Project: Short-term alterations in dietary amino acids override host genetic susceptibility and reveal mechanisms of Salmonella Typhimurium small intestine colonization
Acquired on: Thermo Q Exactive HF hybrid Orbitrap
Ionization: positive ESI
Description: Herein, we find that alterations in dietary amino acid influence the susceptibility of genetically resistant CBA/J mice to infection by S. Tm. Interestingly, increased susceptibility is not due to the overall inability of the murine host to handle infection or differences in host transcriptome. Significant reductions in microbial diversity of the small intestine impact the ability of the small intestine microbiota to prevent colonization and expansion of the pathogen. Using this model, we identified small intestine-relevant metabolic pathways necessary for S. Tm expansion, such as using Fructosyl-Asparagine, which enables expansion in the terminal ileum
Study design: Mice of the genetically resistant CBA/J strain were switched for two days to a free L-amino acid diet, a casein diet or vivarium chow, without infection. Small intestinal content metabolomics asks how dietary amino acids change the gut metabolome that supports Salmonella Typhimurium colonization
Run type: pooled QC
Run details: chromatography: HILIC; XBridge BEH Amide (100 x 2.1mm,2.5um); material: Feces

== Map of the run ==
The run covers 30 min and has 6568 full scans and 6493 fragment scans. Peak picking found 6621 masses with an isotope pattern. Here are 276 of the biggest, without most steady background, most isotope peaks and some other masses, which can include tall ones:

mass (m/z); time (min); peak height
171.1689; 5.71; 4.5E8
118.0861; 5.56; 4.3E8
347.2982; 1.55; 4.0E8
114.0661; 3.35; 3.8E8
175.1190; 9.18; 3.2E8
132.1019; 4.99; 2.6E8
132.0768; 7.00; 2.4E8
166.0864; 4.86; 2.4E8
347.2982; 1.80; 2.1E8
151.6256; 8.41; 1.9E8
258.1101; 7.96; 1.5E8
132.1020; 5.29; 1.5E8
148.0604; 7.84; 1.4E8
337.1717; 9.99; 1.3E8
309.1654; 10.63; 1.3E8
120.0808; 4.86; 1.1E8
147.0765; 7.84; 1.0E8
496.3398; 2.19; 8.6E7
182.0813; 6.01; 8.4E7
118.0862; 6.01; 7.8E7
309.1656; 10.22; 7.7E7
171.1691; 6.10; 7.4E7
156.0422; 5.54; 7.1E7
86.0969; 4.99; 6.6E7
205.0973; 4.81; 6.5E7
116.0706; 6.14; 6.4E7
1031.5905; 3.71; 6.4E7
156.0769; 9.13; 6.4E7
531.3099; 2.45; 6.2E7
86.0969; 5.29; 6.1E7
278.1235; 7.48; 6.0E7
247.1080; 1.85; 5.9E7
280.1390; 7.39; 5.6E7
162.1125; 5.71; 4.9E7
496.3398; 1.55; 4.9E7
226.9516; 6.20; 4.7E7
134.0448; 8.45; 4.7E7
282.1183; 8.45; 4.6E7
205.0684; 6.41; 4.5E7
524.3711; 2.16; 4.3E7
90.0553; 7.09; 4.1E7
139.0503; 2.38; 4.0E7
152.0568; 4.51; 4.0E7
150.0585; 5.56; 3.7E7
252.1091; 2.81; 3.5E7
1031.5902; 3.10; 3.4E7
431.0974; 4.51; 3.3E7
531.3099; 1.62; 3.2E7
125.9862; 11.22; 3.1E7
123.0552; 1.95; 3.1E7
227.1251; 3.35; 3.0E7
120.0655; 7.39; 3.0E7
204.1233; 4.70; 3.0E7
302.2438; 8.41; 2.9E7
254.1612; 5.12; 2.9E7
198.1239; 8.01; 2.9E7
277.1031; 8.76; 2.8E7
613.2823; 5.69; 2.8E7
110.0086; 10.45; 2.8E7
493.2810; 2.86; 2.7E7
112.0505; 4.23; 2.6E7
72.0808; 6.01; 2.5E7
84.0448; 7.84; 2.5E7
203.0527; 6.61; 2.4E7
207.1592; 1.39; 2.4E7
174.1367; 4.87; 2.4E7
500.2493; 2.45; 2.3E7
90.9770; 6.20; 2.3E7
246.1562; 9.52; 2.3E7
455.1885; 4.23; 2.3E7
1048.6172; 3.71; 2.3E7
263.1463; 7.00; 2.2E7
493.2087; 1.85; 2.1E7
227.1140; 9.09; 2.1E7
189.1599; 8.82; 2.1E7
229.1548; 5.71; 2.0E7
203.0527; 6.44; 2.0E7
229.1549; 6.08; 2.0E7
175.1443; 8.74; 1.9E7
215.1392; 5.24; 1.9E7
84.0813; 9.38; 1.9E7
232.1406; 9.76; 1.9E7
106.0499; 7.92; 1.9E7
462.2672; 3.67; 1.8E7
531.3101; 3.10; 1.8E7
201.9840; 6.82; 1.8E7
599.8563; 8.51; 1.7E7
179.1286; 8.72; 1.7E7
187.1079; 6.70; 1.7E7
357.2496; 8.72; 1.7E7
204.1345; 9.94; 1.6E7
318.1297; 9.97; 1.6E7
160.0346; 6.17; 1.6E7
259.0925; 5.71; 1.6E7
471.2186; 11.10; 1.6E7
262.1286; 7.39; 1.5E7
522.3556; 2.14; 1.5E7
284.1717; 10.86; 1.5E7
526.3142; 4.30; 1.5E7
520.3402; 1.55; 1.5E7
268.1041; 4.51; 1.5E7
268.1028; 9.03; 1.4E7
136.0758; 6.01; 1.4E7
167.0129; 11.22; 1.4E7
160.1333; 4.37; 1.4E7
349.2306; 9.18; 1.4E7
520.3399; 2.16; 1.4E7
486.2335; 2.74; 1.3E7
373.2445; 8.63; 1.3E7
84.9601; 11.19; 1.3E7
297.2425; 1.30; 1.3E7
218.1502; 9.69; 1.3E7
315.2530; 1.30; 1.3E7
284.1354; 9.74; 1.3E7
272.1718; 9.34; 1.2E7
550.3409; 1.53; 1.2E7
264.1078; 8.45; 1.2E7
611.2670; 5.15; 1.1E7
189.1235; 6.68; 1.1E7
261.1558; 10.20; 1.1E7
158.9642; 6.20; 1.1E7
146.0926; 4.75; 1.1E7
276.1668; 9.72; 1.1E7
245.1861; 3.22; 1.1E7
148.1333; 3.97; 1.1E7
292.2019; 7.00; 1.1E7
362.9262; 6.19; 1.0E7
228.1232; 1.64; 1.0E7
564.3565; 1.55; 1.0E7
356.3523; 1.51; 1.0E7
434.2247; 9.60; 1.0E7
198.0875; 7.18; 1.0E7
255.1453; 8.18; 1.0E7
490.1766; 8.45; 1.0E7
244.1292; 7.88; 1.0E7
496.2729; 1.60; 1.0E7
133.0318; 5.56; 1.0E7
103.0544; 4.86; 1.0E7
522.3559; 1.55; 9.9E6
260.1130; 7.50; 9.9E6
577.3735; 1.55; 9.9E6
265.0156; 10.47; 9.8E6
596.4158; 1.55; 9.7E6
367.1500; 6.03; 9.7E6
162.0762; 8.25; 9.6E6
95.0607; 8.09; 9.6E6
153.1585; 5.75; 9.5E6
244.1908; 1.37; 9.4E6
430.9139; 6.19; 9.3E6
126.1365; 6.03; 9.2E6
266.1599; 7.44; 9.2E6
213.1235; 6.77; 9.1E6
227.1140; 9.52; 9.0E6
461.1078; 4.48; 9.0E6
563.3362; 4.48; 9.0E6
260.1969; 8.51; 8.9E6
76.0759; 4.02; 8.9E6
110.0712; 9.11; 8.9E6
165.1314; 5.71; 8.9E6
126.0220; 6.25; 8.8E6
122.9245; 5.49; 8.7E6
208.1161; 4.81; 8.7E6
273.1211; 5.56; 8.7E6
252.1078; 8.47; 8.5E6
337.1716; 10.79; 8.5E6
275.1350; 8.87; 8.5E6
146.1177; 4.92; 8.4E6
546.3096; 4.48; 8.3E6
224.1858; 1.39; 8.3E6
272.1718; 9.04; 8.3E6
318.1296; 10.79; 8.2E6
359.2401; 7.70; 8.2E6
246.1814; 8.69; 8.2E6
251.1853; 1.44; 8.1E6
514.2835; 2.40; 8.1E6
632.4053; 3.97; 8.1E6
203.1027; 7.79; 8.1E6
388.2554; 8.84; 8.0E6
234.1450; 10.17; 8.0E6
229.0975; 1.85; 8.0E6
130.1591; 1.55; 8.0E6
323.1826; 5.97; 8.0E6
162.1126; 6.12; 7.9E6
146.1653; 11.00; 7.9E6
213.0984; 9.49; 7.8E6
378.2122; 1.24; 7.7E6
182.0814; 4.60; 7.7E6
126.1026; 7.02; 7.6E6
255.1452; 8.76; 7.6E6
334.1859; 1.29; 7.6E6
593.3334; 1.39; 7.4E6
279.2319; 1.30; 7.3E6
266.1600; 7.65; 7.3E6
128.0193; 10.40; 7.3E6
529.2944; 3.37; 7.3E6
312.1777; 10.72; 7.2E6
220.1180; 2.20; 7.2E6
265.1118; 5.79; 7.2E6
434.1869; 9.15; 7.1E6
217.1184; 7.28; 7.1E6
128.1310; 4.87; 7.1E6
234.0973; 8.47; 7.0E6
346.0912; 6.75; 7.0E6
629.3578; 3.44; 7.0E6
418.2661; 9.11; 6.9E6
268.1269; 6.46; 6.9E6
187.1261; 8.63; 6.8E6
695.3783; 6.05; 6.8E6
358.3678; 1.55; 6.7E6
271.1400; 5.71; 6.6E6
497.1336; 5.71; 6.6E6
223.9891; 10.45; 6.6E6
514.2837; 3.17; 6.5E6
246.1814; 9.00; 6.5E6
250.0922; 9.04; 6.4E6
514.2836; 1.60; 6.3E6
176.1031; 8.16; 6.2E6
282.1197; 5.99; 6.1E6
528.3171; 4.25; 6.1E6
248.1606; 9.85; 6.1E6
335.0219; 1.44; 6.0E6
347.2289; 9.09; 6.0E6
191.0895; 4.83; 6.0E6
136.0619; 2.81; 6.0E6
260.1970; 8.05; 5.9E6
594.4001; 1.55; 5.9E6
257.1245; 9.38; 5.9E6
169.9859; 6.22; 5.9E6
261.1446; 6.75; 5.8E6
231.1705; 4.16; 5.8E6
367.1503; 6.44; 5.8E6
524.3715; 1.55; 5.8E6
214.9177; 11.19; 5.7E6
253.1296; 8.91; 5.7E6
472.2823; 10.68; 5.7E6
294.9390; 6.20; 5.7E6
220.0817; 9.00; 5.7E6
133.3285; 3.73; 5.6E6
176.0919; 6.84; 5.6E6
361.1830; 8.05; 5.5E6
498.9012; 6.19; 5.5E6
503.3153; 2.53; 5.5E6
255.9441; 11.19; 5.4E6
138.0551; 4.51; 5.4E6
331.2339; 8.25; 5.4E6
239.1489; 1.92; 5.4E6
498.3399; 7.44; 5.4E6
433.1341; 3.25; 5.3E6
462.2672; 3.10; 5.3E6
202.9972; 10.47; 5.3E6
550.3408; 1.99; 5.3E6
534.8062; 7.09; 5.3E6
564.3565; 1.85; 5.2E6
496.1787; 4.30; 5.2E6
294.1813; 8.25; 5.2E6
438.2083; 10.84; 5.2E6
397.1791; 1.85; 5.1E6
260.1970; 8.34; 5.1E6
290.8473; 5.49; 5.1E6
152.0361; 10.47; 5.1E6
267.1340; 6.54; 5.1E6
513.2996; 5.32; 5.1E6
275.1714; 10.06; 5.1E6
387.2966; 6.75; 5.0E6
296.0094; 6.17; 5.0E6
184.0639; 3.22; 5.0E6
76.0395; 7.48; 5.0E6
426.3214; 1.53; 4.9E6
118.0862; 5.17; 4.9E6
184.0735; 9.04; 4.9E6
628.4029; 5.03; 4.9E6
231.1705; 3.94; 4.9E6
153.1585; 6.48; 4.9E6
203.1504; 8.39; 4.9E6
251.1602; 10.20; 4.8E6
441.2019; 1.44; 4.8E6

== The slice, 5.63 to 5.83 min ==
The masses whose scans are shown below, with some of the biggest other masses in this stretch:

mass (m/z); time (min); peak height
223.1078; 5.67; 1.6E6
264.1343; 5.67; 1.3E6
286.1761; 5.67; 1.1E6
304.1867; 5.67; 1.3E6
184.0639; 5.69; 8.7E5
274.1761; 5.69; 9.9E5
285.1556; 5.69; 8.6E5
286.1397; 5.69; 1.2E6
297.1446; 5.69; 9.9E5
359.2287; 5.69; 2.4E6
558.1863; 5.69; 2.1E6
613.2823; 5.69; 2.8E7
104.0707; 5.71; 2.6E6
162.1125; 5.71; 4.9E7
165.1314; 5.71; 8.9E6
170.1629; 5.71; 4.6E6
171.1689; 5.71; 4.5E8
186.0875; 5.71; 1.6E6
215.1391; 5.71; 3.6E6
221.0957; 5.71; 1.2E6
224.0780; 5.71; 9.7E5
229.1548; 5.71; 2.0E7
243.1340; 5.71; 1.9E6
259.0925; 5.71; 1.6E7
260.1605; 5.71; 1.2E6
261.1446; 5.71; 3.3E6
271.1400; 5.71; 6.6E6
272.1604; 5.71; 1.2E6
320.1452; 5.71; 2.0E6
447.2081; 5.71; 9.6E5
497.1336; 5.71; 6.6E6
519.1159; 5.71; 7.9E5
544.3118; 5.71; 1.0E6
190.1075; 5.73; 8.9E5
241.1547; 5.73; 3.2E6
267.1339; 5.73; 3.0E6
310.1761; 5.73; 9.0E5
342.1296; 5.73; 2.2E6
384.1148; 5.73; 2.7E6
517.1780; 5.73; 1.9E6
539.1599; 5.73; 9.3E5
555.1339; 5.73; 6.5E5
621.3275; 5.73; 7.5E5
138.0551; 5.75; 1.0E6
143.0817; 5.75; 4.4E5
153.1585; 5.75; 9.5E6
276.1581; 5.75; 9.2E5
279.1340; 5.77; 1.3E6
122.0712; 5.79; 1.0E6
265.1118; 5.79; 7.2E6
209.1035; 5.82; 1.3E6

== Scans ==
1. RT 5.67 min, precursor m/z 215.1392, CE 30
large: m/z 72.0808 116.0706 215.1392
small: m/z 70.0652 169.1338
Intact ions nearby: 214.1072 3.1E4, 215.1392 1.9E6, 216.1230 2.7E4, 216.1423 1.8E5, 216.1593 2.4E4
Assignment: Neutral formula C10H18N2O3 ([M+H]+); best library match Valylproline, SMILES CC(C)C(N)C(=O)N1CCCC1C(=O)O.
Annotated peaks: 70.0652 = C4H8N+ pyrrolinium (proline/pyrrolidine immonium); 72.0808 = C4H10N+ valine immonium; 116.0706 = C5H10NO2+ loss of C5H9NO; 215.1392 = C10H19N2O3+ (precursor)

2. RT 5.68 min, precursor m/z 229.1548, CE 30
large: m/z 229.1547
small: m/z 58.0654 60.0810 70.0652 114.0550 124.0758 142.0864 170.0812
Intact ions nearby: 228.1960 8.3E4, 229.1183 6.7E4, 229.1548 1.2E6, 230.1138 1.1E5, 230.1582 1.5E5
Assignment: The ion is C11H21N2O3+. Likely class: Carboxylic acids and derivatives.
Annotated peaks: 58.0654 = C3H8N+ loss of C8H13NO3; 60.0810 = C3H10N+ loss of C8H11NO3; 70.0652 = C4H8N+ loss of C7H13NO3; 114.0550 = C5H8NO2+ loss of C6H13NO; 124.0758 = C7H10NO+ loss of C4H11NO2; 142.0864 = C7H12NO2+ loss of C4H9NO; 170.0812 = C8H12NO3+ loss of C3H9N; 229.1547 = C11H21N2O3+ (precursor)

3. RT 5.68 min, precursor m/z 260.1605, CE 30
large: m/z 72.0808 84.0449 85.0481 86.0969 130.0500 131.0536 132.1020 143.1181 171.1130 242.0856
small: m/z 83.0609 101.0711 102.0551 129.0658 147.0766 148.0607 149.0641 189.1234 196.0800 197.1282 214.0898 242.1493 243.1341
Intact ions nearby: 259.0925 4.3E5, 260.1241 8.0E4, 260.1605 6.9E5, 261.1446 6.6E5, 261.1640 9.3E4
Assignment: Ion C11H22N3O4+, likely [M+H]+ of C11H21N3O4; structure open.
Annotated peaks: 72.0808 = C4H10N+ loss of C7H12N2O4; 83.0609 = C4H7N2+ loss of C7H15NO4; 84.0449 = C4H6NO+ loss of C7H16N2O3; 86.0969 = C5H12N+ loss of C6H10N2O4; 101.0711 = C4H9N2O+ loss of C7H13NO3; 102.0551 = C4H8NO2+ loss of C7H14N2O2; 129.0658 = C5H9N2O2+ loss of C6H13NO2; 130.0500 = C5H8NO3+ loss of C6H14N2O; 132.1020 = C6H14NO2+ loss of C5H8N2O2; 143.1181 = C7H15N2O+ loss of C4H7NO3; 147.0766 = C5H11N2O3+ loss of C6H11NO; 148.0607 = C5H10NO4+ loss of C6H12N2; 171.1130 = C8H15N2O2+ loss of C3H7NO2; 189.1234 = C8H17N2O3+ loss of C3H5NO; 197.1282 = C10H17N2O2+ loss of CH5NO2; 242.1493 = C11H20N3O3+ loss of H2O; 243.1341 = C11H19N2O4+ loss of NH3

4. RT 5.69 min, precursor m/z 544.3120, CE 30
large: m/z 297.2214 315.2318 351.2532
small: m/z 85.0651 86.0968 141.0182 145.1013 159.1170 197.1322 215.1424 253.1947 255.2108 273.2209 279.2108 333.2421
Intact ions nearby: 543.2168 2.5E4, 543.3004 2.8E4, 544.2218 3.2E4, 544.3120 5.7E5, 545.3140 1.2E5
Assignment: Candidate ion formulas, none certain: C27H46NO10+, score 0.85. Under C27H46NO10+: fragments: 351.2532 C21H35O4+, 333.2421 C21H33O3+, 315.2318 C21H31O2+, 297.2214 C21H29O+, 279.2108 C21H27+, 273.2209 C19H29O+, 255.2108 C19H27+, 253.1947 C19H25+, 215.1424 C15H19O+, 197.1322 C15H17+, 159.1170 C12H15+, 145.1013 C11H13+, 141.0182 C6H5O4+, 85.0651 C5H9O+.

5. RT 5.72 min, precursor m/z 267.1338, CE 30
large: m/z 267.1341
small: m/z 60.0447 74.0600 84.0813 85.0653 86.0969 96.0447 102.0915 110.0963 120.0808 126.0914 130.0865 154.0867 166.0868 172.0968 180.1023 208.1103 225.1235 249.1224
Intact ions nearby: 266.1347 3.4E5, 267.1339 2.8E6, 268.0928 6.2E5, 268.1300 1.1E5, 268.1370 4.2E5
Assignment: Ion C13H19N2O4+, likely [M+H]+ of C13H18N2O4; structure open. Likely class: Carboxylic acids and derivatives.
Annotated peaks: 60.0447 = C2H6NO+; 74.0600 = C3H8NO+ loss of C10H11NO3; 84.0813 = C5H10N+ loss of C8H9NO4; 85.0653 = C5H9O+ loss of C8H10N2O3; 86.0969 = C5H12N+ loss of C8H7NO4; 96.0447 = C5H6NO+ loss of C8H13NO3; 102.0915 = C5H12NO+ loss of C8H7NO3; 110.0963 = C7H12N+ loss of C6H7NO4; 120.0808 = C8H10N+ loss of C5H9NO4; 126.0914 = C7H12NO+ loss of C6H7NO3; 130.0865 = C6H12NO2+ loss of C7H7NO2; 154.0867 = C8H12NO2+ loss of C5H7NO2; 166.0868 = C9H12NO2+ loss of C4H7NO2; 172.0968 = C8H14NO3+ loss of C5H5NO; 180.1023 = C10H14NO2+ loss of C3H5NO2; 225.1235 = C11H17N2O3+ loss of C2H2O; 267.1341 = C13H19N2O4+ (precursor)
Possible structures for C13H18N2O4 [M+H]+ (probability): CC(=O)NC(CCCCn1ccc(=O)cc1)C(=O)O (in silico): 0.12; CC(=O)NC(CCCC[n+]1cccc(O)c1)C(=O)[O-] (in silico): 0.03; other: 0.85

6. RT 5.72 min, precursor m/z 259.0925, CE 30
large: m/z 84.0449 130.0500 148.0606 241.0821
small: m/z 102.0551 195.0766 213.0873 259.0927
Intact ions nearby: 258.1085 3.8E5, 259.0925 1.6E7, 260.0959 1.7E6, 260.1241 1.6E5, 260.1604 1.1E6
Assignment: The ion is C10H15N2O6+.
Annotated peaks: 84.0449 = C4H6NO+ loss of C6H9NO5; 102.0551 = C4H8NO2+ loss of C6H7NO4; 130.0500 = C5H8NO3+ loss of C5H7NO3; 148.0606 = C5H10NO4+ loss of C5H5NO2; 195.0766 = C9H11N2O3+ loss of CH2O2 + H2O; 213.0873 = C9H13N2O4+ loss of CH2O2; 241.0821 = C10H13N2O5+ loss of H2O; 259.0927 = C10H15N2O6+ (precursor)

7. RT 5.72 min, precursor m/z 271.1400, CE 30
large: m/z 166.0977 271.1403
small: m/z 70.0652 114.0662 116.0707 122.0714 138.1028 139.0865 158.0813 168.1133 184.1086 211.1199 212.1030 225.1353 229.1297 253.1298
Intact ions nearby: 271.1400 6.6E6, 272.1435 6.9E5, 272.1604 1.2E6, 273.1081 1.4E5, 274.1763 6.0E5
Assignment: Ion C11H19N4O4+, likely [M+H]+ of C11H18N4O4; structure open. Likely class: Carboxylic acids and derivatives.
Annotated peaks: 70.0652 = C4H8N+; 114.0662 = C4H8N3O+ loss of C7H11NO3; 116.0707 = C5H10NO2+ loss of C6H9N3O2; 122.0714 = C6H8N3+ loss of C5H11NO4; 138.1028 = C7H12N3+ loss of C4H7NO4; 139.0865 = C7H11N2O+ loss of C4H8N2O3; 158.0813 = C7H12NO3+ loss of C4H7N3O; 166.0977 = C8H12N3O+ loss of C3H7NO3; 168.1133 = C8H14N3O+ loss of C3H5NO3; 184.1086 = C8H14N3O2+ loss of C3H5NO2; 211.1199 = C9H15N4O2+ loss of C2H4O2; 212.1030 = C9H14N3O3+ loss of C2H5NO; 225.1353 = C10H17N4O2+ loss of CH2O2; 229.1297 = C9H17N4O3+ loss of C2H2O; 253.1298 = C11H17N4O3+ loss of H2O; 271.1403 = C11H19N4O4+ (precursor)
Possible structures for C11H18N4O4 [M+H]+ (probability): CC(=O)NC(CCCN=C1NC(=O)C(C)N1)C(=O)O (in silico): 0.20; other: 0.80

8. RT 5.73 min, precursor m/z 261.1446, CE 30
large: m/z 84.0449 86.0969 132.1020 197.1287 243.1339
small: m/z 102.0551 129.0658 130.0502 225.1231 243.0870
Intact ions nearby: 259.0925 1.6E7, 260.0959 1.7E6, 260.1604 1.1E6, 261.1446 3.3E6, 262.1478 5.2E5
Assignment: Ion C11H21N2O5+, likely [M+H]+ of C11H20N2O5; structure open.
Annotated peaks: 84.0449 = C4H6NO+ loss of C7H15NO4; 86.0969 = C5H12N+ loss of C6H9NO5; 102.0551 = C4H8NO2+ loss of C7H13NO3; 129.0658 = C5H9N2O2+ loss of C6H12O3; 130.0502 = C5H8NO3+ loss of C6H13NO2; 132.1020 = C6H14NO2+ loss of C5H7NO3; 197.1287 = C10H17N2O2+ loss of CH2O2 + H2O; 225.1231 = C11H17N2O3+ loss of 2 H2O; 243.1339 = C11H19N2O4+ loss of H2O
Possible structures for C11H20N2O5 [M+H]+ (probability): glutamylisoleucine, CCC(C)C(NC(=O)C(N)CCC(=O)O)C(=O)O: 0.28; Glu-Leu, CC(C)CC(NC(=O)C(N)CCC(=O)O)C(=O)O: 0.03; gamma-Glu-Ile, CCC(C)C(NC(=O)CCC(N)C(=O)O)C(=O)O: 0.03; other: 0.66

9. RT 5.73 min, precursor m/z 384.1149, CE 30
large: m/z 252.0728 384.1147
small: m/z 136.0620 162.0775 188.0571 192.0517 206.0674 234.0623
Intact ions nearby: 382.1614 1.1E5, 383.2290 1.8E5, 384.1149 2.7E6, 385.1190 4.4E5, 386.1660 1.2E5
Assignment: Neutral formula C14H17N5O8 ([M+H]+); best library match S-N6-succinyladenosine, SMILES O=C(O)CC(Nc1ncnc2c1ncn2C1OC(CO)C(O)C1O)C(=O)O.
Annotated peaks: 136.0620 = C5H6N5+ protonated adenine; 162.0775 = C7H8N5+; 188.0571 = C8H6N5O+ loss of C6H12O7; 192.0517 = C7H6N5O2+ loss of C7H12O6; 206.0674 = C8H8N5O2+ loss of C6H10O6; 234.0623 = C9H8N5O3+ loss of C5H10O5; 252.0728 = C9H10N5O4+ loss of C5H8O4; 384.1147 = C14H18N5O8+ (precursor)

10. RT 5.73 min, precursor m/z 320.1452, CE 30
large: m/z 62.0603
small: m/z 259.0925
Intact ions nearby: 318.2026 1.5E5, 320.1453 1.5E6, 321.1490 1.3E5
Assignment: Ion C12H22N3O7+, likely [M+H]+ of C12H21N3O7; structure open.
Annotated peaks: 62.0603 = C2H8NO+; 259.0925 = C10H15N2O6+ loss of C2H7NO

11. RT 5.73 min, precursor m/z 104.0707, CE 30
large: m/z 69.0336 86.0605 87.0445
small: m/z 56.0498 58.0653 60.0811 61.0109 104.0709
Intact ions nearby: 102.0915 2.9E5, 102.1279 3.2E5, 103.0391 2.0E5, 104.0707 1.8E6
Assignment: The ion is C4H10NO2+.
Annotated peaks: 56.0498 = C3H6N+ loss of CH4O2; 58.0653 = C3H8N+ loss of CH2O2; 60.0811 = C3H10N+ loss of CO2; 69.0336 = C4H5O+ loss of H2O + NH3; 86.0605 = C4H8NO+ loss of H2O; 87.0445 = C4H7O2+ loss of NH3; 104.0709 = C4H10NO2+ (precursor)

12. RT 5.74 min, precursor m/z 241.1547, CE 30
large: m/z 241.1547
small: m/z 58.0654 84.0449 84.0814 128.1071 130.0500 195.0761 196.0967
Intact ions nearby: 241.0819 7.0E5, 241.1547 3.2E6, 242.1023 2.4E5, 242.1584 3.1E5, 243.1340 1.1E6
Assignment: The ion is C12H21N2O3+.
Annotated peaks: 58.0654 = C3H8N+ loss of C9H13NO3; 84.0449 = C4H6NO+ loss of C8H15NO2; 84.0814 = C5H10N+ loss of C7H11NO3; 128.1071 = C7H14NO+ loss of C5H7NO2; 130.0500 = C5H8NO3+ loss of C7H13N; 196.0967 = C10H14NO3+ loss of C2H7N; 241.1547 = C12H21N2O3+ (precursor)

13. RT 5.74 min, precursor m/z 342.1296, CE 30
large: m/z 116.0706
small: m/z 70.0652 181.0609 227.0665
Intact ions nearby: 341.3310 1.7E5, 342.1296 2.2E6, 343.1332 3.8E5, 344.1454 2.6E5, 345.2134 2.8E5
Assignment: Ion C14H20N3O7+, likely [M+H]+ of C14H19N3O7; structure open.
Annotated peaks: 70.0652 = C4H8N+; 116.0706 = C5H10NO2+; 181.0609 = C8H9N2O3+ loss of C6H11NO4; 227.0665 = C9H11N2O5+ loss of C5H9NO2
Possible structures (probability): O=C(O)CC(NC(=O)C1CCC(=O)N1)C(=O)N1CCCC1C(=O)O as [M+H]+ (in silico): 0.21; Glu-Asp-Pro, NC(CCC(=O)O)C(=O)NC(CC(=O)O)C(=O)N1CCCC1C(=O)O as [M+H-H2O]+: 0.03; other: 0.76

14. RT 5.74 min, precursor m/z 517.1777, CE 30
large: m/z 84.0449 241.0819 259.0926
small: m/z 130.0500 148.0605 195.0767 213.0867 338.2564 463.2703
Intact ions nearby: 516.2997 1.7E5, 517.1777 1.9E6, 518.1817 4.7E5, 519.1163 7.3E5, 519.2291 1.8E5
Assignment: Comes out with scan 6, and the two masses fit one molecule, C10H14N2O6, as [M+H]+ there and [2M+H]+ here. The ion is then C20H29N4O12+.
Annotated peaks: 84.0449 = C4H6NO+; 130.0500 = C5H8NO3+; 148.0605 = C5H10NO4+; 195.0767 = C9H11N2O3+; 213.0867 = C9H13N2O4+; 241.0819 = C10H13N2O5+; 259.0926 = C10H15N2O6+

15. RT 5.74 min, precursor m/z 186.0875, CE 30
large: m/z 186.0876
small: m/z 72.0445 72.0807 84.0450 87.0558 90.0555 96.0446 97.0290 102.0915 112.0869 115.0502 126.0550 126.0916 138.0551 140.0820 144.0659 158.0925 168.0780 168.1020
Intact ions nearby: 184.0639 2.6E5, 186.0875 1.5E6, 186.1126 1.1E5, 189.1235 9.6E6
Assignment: The ion is C7H12N3O3+.
Annotated peaks: 72.0445 = C3H6NO+ loss of C4H6N2O2; 72.0807 = C4H10N+ loss of C3H2N2O3; 84.0450 = C4H6NO+ loss of C3H6N2O2; 87.0558 = C3H7N2O+ loss of C4H5NO2; 90.0555 = C3H8NO2+ loss of C4H4N2O; 96.0446 = C5H6NO+ loss of C2H6N2O2; 97.0290 = C5H5O2+ loss of C2H7N3O; 102.0915 = C5H12NO+ loss of C2N2O2; 112.0869 = C5H10N3+ loss of C2H2O3; 115.0502 = C4H7N2O2+ loss of C3H5NO; 126.0550 = C6H8NO2+ loss of CH4N2O; 140.0820 = C6H10N3O+ loss of CH2O2; 144.0659 = C6H10NO3+ loss of CH2N2; 158.0925 = C6H12N3O2+ loss of CO; 186.0876 = C7H12N3O3+ (precursor)

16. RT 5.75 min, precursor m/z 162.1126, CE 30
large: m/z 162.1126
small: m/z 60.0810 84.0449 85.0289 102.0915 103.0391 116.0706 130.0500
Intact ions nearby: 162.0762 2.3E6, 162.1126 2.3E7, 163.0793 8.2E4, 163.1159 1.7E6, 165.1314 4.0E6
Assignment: The ion is C7H16NO3+.
Annotated peaks: 60.0810 = C3H10N+ loss of C4H6O3; 84.0449 = C4H6NO+; 85.0289 = C4H5O2+; 102.0915 = C5H12NO+ loss of C2H4O2; 103.0391 = C4H7O3+ loss of C3H9N; 116.0706 = C5H10NO2+ loss of C2H6O; 162.1126 = C7H16NO3+ (precursor)

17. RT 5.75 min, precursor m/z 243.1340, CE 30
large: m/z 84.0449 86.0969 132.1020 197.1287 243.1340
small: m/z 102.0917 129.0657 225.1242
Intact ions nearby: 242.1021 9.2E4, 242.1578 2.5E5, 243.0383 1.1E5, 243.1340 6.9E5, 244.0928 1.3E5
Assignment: Comes out with scan 3, and together they fit one molecule, C11H21N3O4, as [M+H]+ there and [M+H-NH3]+ here. That would make the ion C11H19N2O4+.
Annotated peaks: 84.0449 = C4H6NO+ loss of C7H13NO3; 86.0969 = C5H12N+ loss of C6H7NO4; 129.0657 = C5H9N2O2+ loss of C6H10O2; 132.1020 = C6H14NO2+ loss of C5H5NO2; 197.1287 = C10H17N2O2+ loss of CH2O2; 225.1242 = C11H17N2O3+ loss of H2O; 243.1340 = C11H19N2O4+ (precursor)

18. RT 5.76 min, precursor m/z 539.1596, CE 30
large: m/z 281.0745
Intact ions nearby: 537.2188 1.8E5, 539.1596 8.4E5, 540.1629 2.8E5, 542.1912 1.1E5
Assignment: Appears at about the same time as scan 6, and the two masses fit one molecule, C10H14N2O6, as [M+H]+ there and [2M+Na]+ here. That would make the ion C20H28N4NaO12+.
Annotated peaks: 281.0745 = C10H14N2NaO6+

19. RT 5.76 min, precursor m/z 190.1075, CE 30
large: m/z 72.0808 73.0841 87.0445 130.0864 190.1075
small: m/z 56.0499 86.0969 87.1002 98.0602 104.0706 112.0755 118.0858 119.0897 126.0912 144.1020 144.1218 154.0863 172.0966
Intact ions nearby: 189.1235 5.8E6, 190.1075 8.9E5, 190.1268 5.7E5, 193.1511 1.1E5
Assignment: The ion is C8H16NO4+.
Annotated peaks: 56.0499 = C3H6N+ loss of C5H10O4; 72.0808 = C4H10N+ loss of C4H6O4; 86.0969 = C5H12N+ loss of C3H4O4; 87.0445 = C4H7O2+ loss of C4H9NO2; 98.0602 = C5H8NO+ loss of C3H8O3; 104.0706 = C4H10NO2+ loss of C4H6O2; 112.0755 = C6H10NO+ loss of C2H6O3; 118.0858 = C5H12NO2+ loss of C3H4O2; 126.0912 = C7H12NO+ loss of CH2O2 + H2O; 130.0864 = C6H12NO2+ loss of C2H4O2; 144.1020 = C7H14NO2+ loss of CH2O2; 154.0863 = C8H12NO2+ loss of 2 H2O; 172.0966 = C8H14NO3+ loss of H2O; 190.1075 = C8H16NO4+ (precursor)

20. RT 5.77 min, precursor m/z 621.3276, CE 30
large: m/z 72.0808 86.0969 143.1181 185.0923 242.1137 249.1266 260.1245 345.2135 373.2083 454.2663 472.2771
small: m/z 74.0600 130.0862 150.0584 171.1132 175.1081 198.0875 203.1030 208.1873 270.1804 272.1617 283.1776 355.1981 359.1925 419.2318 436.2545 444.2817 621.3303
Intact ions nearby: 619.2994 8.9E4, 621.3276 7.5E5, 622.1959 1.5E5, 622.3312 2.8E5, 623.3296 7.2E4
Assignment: Ion C26H49N6O9S+, likely [M+H]+ of C26H48N6O9S; structure open. Likely class: Carboxylic acids and derivatives.
Annotated peaks: 72.0808 = C4H10N+; 74.0600 = C3H8NO+; 86.0969 = C5H12N+; 130.0862 = C6H12NO2+; 143.1181 = C7H15N2O+; 150.0584 = C5H12NO2S+; 171.1132 = C8H15N2O2+; 175.1081 = C7H15N2O3+; 185.0923 = C8H13N2O3+; 198.0875 = C8H12N3O3+; 203.1030 = C8H15N2O4+; 242.1137 = C10H16N3O4+; 249.1266 = C10H21N2O3S+; 260.1245 = C10H18N3O5+; 270.1804 = C11H22N6O2+•; 283.1776 = C13H23N4O3+; 345.2135 = C15H29N4O5+; 355.1981 = C16H27N4O5+; 359.1925 = C15H27N4O6+; 373.2083 = C16H29N4O6+; 419.2318 = C18H35N4O5S+; 436.2545 = C20H38NO9+ loss of C6H11N5S; 444.2817 = C20H38N5O6+ loss of C6H11NO3S; 454.2663 = C21H36N5O6+ loss of C5H13NO3S; 472.2771 = C21H38N5O7+ loss of C5H11NO2S; 621.3303 = C26H49N6O9S+ (precursor)

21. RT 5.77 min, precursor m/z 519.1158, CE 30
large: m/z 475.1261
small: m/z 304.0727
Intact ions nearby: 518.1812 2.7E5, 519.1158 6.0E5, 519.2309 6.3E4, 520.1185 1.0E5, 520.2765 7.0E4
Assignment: Ion C20H24N4NaO9S+, likely [M+Na]+ of C20H24N4O9S; structure open. Another ion of the same compound would help confirm this.
Annotated peaks: 475.1261 = C19H24N4NaO7S+ loss of CO2

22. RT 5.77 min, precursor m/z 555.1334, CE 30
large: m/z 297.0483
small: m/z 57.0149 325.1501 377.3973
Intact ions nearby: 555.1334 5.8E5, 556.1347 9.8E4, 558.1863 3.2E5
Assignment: Elutes with scan 6, and the two masses fit one molecule, C10H14N2O6, as [M+H]+ there and [2M+K]+ here. The ion is then C20H28KN4O12+.
Annotated peaks: 297.0483 = C10H14KN2O6+

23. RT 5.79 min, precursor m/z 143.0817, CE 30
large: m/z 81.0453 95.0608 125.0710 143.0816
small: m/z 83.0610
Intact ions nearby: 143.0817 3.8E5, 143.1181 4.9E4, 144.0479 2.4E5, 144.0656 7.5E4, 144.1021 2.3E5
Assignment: Ion C6H11N2O2+, likely [M+H]+ of C6H10N2O2; structure open.
Annotated peaks: 81.0453 = C4H5N2+ loss of C2H6O2; 83.0610 = C4H7N2+ loss of C2H4O2; 95.0608 = C5H7N2+ loss of CH4O2; 125.0710 = C6H9N2O+ loss of H2O; 143.0816 = C6H11N2O2+ (precursor)

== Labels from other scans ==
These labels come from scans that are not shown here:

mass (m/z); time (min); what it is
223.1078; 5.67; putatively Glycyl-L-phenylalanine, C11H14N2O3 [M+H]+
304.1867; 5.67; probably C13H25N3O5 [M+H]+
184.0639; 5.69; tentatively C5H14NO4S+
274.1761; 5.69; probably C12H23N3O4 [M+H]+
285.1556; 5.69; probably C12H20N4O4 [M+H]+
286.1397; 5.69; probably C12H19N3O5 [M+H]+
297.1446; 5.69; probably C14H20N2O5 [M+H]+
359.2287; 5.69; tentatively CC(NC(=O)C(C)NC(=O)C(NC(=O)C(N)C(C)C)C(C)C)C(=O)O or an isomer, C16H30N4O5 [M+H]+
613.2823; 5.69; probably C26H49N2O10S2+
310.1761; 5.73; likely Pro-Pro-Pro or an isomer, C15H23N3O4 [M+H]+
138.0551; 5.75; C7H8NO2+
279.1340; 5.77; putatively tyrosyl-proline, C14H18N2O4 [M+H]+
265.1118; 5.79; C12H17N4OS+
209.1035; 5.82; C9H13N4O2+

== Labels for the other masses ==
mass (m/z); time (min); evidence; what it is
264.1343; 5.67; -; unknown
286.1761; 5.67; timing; probably [M+H-H2O]+ of the molecule that gives 304.1867 (C13H25N3O5)
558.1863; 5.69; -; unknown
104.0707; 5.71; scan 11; C4H10NO2+
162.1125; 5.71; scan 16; C7H16NO3+
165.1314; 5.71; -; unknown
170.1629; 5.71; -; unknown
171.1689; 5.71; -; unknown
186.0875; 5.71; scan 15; C7H12N3O3+
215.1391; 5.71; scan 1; putatively Valylproline, C10H18N2O3 [M+H]+
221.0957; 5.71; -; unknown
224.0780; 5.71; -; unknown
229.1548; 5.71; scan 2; C11H21N2O3+
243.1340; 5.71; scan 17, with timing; probably [M+H-H2O]+ of the molecule that gives 261.1446 (C11H20N2O5)
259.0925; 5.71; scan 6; C10H15N2O6+
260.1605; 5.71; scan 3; probably C11H21N3O4 [M+H]+
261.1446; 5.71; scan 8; probably C11H20N2O5 [M+H]+
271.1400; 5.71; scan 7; probably C11H18N4O4 [M+H]+
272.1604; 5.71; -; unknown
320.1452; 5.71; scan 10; probably C12H21N3O7 [M+H]+
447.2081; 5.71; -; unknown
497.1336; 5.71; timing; probably [M+H]+ of the molecule that gives 519.1159 (C20H24N4O9S)
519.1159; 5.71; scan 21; probably C20H24N4O9S [M+Na]+
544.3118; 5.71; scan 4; unknown
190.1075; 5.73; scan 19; C8H16NO4+
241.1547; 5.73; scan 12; C12H21N2O3+
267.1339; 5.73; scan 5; probably C13H18N2O4 [M+H]+
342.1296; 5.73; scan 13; probably C14H19N3O7 [M+H]+
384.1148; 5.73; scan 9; putatively S-N6-succinyladenosine, C14H17N5O8 [M+H]+
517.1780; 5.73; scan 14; C20H29N4O12+, which with 539.1599 and 555.1339 fits [M+H]+ of C20H28N4O12
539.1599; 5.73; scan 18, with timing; probably [M+Na]+ of the molecule that gives 517.1780 (C20H28N4O12)
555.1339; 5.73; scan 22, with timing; probably [M+K]+ of the molecule that gives 517.1780 (C20H28N4O12)
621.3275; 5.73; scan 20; probably C26H48N6O9S [M+H]+
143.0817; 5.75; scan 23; probably C6H10N2O2 [M+H]+
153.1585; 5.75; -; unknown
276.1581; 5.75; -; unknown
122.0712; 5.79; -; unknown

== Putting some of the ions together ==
- At 5.67 min, 2 masses probably come from one molecule, C13H25N3O5: 304.1867 [M+H]+ and 286.1761 [M+H-H2O]+.
- At 5.71 min, 2 masses probably come from one molecule, C11H20N2O5: 261.1446 [M+H]+ and 243.1340 [M+H-H2O]+.
- At 5.71 min, 2 masses probably come from one molecule, C20H24N4O9S: 519.1159 [M+Na]+ and 497.1336 [M+H]+.
- At 5.73 min, 3 masses probably come from one molecule, C20H28N4O12: 517.1780 [M+H]+, 539.1599 [M+Na]+ and 555.1339 [M+K]+.